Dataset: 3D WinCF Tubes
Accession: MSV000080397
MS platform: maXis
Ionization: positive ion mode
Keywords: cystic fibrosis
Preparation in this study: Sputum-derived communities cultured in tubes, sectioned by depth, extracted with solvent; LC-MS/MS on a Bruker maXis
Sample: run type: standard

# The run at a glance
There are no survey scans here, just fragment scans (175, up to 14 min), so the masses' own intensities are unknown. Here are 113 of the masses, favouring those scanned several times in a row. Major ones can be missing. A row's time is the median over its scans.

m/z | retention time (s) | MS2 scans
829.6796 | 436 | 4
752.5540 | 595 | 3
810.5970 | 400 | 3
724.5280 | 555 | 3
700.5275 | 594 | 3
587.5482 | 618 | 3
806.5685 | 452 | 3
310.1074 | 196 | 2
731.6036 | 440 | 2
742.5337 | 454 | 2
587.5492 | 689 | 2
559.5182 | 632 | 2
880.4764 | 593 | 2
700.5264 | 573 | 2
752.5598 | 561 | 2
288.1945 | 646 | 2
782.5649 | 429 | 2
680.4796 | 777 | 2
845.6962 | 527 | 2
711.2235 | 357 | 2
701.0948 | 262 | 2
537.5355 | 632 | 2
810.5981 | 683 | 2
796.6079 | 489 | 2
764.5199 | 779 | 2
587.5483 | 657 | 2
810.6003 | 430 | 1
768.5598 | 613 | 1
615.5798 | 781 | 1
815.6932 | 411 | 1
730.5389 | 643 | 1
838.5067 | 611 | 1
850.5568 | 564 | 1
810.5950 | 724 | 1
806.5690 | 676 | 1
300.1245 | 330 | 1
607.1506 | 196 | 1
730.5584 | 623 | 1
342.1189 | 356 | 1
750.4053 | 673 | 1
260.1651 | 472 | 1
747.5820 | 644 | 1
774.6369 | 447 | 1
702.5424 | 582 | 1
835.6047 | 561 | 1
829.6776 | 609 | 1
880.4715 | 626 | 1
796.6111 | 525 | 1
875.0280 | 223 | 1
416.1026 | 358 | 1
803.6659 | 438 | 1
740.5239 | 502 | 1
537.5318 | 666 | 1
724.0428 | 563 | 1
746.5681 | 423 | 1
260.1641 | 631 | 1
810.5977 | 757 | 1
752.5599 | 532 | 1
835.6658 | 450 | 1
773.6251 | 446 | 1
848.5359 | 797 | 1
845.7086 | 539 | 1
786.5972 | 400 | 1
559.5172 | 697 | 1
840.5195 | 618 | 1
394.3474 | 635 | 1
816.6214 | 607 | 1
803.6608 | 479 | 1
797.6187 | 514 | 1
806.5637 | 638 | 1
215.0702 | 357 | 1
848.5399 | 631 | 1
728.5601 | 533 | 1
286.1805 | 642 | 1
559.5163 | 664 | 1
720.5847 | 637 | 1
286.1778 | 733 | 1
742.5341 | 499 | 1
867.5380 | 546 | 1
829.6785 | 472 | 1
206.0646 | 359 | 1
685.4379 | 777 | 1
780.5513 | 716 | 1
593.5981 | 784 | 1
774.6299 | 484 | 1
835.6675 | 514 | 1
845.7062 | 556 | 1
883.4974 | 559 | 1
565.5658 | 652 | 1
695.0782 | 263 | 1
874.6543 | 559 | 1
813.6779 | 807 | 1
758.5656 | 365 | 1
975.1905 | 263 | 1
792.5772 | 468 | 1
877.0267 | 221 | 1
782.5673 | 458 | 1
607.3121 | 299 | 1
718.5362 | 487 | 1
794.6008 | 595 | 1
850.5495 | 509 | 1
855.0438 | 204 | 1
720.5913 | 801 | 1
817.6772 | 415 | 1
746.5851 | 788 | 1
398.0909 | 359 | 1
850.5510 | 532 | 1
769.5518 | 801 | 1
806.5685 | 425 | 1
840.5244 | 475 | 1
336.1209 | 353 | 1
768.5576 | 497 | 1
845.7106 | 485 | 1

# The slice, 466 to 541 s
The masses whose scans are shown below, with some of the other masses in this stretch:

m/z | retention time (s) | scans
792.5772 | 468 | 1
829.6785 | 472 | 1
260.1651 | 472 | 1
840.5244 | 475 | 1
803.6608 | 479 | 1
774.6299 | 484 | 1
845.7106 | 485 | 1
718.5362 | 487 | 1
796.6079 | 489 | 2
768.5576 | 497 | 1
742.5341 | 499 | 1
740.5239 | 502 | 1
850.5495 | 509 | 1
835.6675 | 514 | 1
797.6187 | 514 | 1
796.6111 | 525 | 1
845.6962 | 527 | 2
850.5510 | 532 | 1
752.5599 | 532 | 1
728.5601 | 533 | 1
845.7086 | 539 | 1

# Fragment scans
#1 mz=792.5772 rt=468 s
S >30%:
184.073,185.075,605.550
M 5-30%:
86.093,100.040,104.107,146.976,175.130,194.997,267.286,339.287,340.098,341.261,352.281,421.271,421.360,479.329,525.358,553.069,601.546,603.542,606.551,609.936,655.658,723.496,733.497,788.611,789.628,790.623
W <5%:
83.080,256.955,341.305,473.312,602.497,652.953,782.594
Tentative composition C42H83NO10P+. Confidence 0.59. Class: Glycerophospholipids.
Peak formulas, by exact mass:
- 339.287: C21H39O3+
- 341.305: C21H41O3+
- 352.281: C21H38NO3+
- 602.497: C34H68NO7+
- 603.542: C36H76O4P+
- 605.550: C39H73O4+
- 606.551: C35H77NO4P+
- 733.497: C39H74O10P+ (C3H9N lost)

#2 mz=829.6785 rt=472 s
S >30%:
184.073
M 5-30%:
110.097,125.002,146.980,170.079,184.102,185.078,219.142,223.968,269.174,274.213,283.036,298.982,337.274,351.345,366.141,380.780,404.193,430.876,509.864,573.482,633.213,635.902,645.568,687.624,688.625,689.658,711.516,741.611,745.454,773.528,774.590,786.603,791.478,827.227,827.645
Tentative composition C47H94N2O7P+. Confidence 0.74.
Peak formulas, by exact mass:
- 110.097: C7H12N+
- 269.174: C15H25O4+
- 688.625: C44H82NO4+
- 741.611: C44H86O6P+ (C3H8N2O lost)

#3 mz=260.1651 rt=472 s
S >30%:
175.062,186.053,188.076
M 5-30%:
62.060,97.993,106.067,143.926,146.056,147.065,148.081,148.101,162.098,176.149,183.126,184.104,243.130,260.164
Tentatively 2-heptyl-3-hydroxy-4(1H)-Quinolone, CCCCCCCc1nc2ccccc2c(O)c1O (C16H21NO2, [M+H]+). Some main peaks are unassigned, so the spectrum may be mixed.

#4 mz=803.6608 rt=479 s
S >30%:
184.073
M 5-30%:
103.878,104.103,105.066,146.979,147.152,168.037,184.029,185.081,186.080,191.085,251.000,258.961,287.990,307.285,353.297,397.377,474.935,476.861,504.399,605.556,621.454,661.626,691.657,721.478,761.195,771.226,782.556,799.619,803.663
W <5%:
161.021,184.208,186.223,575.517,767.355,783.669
Tentative composition C45H92N2O7P+. Confidence 0.74.
Peak formulas, by exact mass:
- 105.066: C3H9N2O2+
- 161.021: C2H10O6P+
- 186.223: C12H28N+
- 191.085: C15H11+
- 397.377: C24H49N2O2+
- 575.517: C34H72O4P+
- 621.454: C32H66N2O7P+
- 803.663: precursor

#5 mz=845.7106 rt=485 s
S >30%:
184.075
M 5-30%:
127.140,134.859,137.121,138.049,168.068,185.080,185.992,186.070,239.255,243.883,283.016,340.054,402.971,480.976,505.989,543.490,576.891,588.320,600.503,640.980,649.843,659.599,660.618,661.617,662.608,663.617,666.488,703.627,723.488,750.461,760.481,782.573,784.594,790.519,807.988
A weak lead: PC O-40:2, C48H94NO7P, [M+NH4]+.

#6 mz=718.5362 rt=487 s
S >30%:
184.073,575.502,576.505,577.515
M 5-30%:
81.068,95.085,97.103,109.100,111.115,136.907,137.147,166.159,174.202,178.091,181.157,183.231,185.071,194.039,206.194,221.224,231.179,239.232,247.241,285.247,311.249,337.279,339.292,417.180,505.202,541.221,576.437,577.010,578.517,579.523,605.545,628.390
The ion is C39H77NO8P+. Confidence 0.99. Class: Glycerophospholipids.
Peak formulas, by exact mass:
- 95.085: C7H11+
- 109.100: C8H13+
- 166.159: C11H20N+
- 181.157: C12H21O+
- 221.224: C16H29+
- 247.241: C18H31+
- 575.502: C37H67O4+
- 576.437: C31H63NO6P+
- 576.505: C33H71NO4P+
- 577.515: C37H69O4+

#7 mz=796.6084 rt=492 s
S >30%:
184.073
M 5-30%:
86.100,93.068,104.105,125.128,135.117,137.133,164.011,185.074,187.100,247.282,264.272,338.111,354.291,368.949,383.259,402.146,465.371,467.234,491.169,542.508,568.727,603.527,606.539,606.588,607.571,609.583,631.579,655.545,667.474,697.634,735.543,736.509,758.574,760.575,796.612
Low-mass fragments fit 137.133 C10H17+, 135.117 C10H15+. No formula scored well. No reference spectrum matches.

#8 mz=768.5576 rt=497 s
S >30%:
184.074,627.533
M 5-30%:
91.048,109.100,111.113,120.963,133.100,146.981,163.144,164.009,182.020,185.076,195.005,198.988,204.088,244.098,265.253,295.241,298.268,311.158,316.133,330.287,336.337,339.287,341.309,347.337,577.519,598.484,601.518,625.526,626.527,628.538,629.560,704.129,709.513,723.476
Tentative composition C43H79NO8P+. Confidence 0.74. Class: Glycerophospholipids.
Peak formulas, by exact mass:
- 109.100: C8H13+
- 133.100: C10H13+
- 164.009: C4H7NO4P+
- 182.020: C4H9NO5P+
- 195.005: C5H8O6P+
- 204.088: C8H14NO5+
- 244.098: C14H14NO3+
- 265.253: C18H33O+
- 311.158: C13H28O6P+
- 316.133: C21H18NO2+
- 339.287: C21H39O3+
- 577.519: C37H69O4+
- 601.518: C39H69O4+
- 626.527: C37H73NO4P+
- 627.533: C41H71O4+
- 709.513: C41H74O7P+ (C2H5NO lost)

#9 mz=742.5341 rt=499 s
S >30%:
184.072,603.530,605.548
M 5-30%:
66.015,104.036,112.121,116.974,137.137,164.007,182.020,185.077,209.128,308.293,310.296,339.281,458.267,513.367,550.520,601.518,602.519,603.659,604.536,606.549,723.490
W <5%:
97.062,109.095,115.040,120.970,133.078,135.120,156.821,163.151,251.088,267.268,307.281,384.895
Tentative composition C41H77NO8P+. Confidence 0.81. Class: Glycerophospholipids.
Peak formulas, by exact mass:
- 116.974: C3H2O3P+
- 182.020: C4H9NO5P+
- 209.128: C9H22O3P+
- 267.268: C18H35O+
- 308.293: C20H38NO+
- 458.267: C23H41NO6P+
- 513.367: C29H54O5P+
- 550.520: C35H68NO3+
- 601.518: C39H69O4+
- 603.530: C39H71O4+
- 605.548: C39H73O4+

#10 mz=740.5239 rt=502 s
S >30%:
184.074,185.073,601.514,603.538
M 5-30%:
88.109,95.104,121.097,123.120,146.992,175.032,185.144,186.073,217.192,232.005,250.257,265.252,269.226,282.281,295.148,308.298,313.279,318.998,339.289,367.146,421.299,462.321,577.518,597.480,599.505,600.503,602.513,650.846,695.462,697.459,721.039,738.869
Tentative composition C41H75NO8P+. Confidence 0.81. Class: Glycerophospholipids.
Peak formulas, by exact mass:
- 217.192: C16H25+
- 265.252: C18H33O+
- 269.226: C20H29+
- 295.148: C23H19+
- 339.289: C21H39O3+
- 462.321: C27H44NO5+
- 577.518: C37H69O4+
- 599.505: C39H67O4+
- 601.514: C39H69O4+
- 602.513: C38H68NO4+
- 603.538: C39H71O4+
- 695.462: C39H68O8P+ (C2H7N lost)

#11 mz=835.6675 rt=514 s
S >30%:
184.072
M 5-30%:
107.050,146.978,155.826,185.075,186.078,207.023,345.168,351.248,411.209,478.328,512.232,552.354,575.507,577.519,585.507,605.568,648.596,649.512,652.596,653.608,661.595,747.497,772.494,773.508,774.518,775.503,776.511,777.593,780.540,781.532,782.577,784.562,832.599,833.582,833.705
Likely the lipid SM 44:5;O2 (C49H91N2O6P, [M+H]+). Confidence 0.74.
Peak formulas, by exact mass:
- 107.050: C7H7O+
- 478.328: C24H49NO6P+
- 777.593: C45H82N2O6P+ (C4H10 lost)

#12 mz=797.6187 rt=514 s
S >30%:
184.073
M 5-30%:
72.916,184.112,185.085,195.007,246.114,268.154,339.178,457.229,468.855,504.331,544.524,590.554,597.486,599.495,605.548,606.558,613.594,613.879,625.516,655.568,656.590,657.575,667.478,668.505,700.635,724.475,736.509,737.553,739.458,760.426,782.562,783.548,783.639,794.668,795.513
A weak lead: SM 40:4;O3, C45H85N2O7P, [M+H]+. Confidence 0.58.
Peak formulas, by exact mass:
- 184.112: C13H14N+
- 268.154: C14H22NO4+
- 613.594: C42H77O2+
- 667.478: C37H68N2O6P+
- 737.553: C42H78N2O6P+ (C3H8O lost)

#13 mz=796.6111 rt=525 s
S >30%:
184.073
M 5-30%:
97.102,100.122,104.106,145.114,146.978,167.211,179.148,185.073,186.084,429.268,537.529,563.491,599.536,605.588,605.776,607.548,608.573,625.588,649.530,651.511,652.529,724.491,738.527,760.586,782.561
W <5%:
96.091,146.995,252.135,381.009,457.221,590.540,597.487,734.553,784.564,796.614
Low-mass fragments fit 104.106 C5H14NO+, 97.102 C7H13+. No formula scored well. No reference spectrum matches.

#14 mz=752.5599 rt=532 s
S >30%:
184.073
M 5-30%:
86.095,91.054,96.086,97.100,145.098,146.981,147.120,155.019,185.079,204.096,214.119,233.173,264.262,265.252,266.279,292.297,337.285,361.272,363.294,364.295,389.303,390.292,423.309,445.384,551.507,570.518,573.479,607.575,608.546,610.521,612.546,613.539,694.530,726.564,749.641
Tentative composition C43H79NO7P+. Confidence 0.74. Class: Glycerophospholipids.
Peak formulas, by exact mass:
- 86.095: C5H12N+
- 91.054: C7H7+
- 97.100: C7H13+
- 214.119: C7H21NO4P+
- 233.173: C12H25O4+
- 265.252: C18H33O+
- 292.297: C20H38N+
- 361.272: C23H37O3+
- 364.295: C19H43NO3P+
- 389.303: C25H41O3+
- 612.546: C37H75NO3P+

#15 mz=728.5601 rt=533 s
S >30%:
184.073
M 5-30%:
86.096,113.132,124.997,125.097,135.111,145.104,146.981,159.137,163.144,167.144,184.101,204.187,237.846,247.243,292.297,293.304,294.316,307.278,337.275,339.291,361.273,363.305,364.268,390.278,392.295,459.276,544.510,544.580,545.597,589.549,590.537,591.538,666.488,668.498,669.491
Tentative composition C41H79NO7P+. Confidence 0.64. Class: Glycerophospholipids.
Peak formulas, by exact mass:
- 86.096: C5H12N+
- 113.132: C8H17+
- 159.137: C9H19O2+
- 247.243: C18H31+
- 292.297: C20H38N+
- 294.316: C20H40N+
- 361.273: C23H37O3+
- 363.305: C27H39+
- 392.295: C27H38NO+
- 544.510: C36H66NO2+
- 544.580: C38H74N+
- 545.597: C39H77+
- 591.538: C38H71O4+
- 666.488: C38H69NO6P+
- 668.498: C38H71NO6P+ (C3H8O lost)

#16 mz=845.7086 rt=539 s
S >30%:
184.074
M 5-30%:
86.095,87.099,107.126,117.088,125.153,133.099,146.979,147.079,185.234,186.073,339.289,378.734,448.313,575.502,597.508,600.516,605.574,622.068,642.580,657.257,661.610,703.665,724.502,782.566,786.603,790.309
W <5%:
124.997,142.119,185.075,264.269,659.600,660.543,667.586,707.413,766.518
Likely formula C48H94NO7P ([M+NH4]+, ion C48H98N2O7P+). Confidence 0.80. Class: Glycerophospholipids.
Peak formulas, by exact mass:
- 124.997: C4HN2O3+
- 147.079: C10H11O+
- 264.269: C18H34N+

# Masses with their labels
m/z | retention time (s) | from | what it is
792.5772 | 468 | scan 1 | tentatively C42H83NO10P+
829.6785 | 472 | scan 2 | tentatively C47H94N2O7P+
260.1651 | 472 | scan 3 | tentatively 2-heptyl-3-hydroxy-4(1H)-Quinolone, C16H21NO2 [M+H]+ (the spectrum may be mixed)
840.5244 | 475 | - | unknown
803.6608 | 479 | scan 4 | tentatively C45H92N2O7P+
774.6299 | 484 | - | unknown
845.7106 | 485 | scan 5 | tentatively PC O-40:2, C48H94NO7P [M+NH4]+
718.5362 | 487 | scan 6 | C39H77NO8P+
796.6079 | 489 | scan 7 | unknown
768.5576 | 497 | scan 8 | tentatively C43H79NO8P+
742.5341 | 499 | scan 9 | tentatively C41H77NO8P+
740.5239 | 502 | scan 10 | tentatively C41H75NO8P+
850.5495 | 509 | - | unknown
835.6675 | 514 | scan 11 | likely SM 44:5;O2, C49H91N2O6P [M+H]+
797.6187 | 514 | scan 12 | tentatively SM 40:4;O3, C45H85N2O7P [M+H]+
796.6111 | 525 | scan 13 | unknown
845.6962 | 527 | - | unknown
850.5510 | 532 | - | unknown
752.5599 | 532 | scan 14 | tentatively C43H79NO7P+
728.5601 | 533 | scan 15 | tentatively C41H79NO7P+
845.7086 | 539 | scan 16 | probably C48H94NO7P [M+NH4]+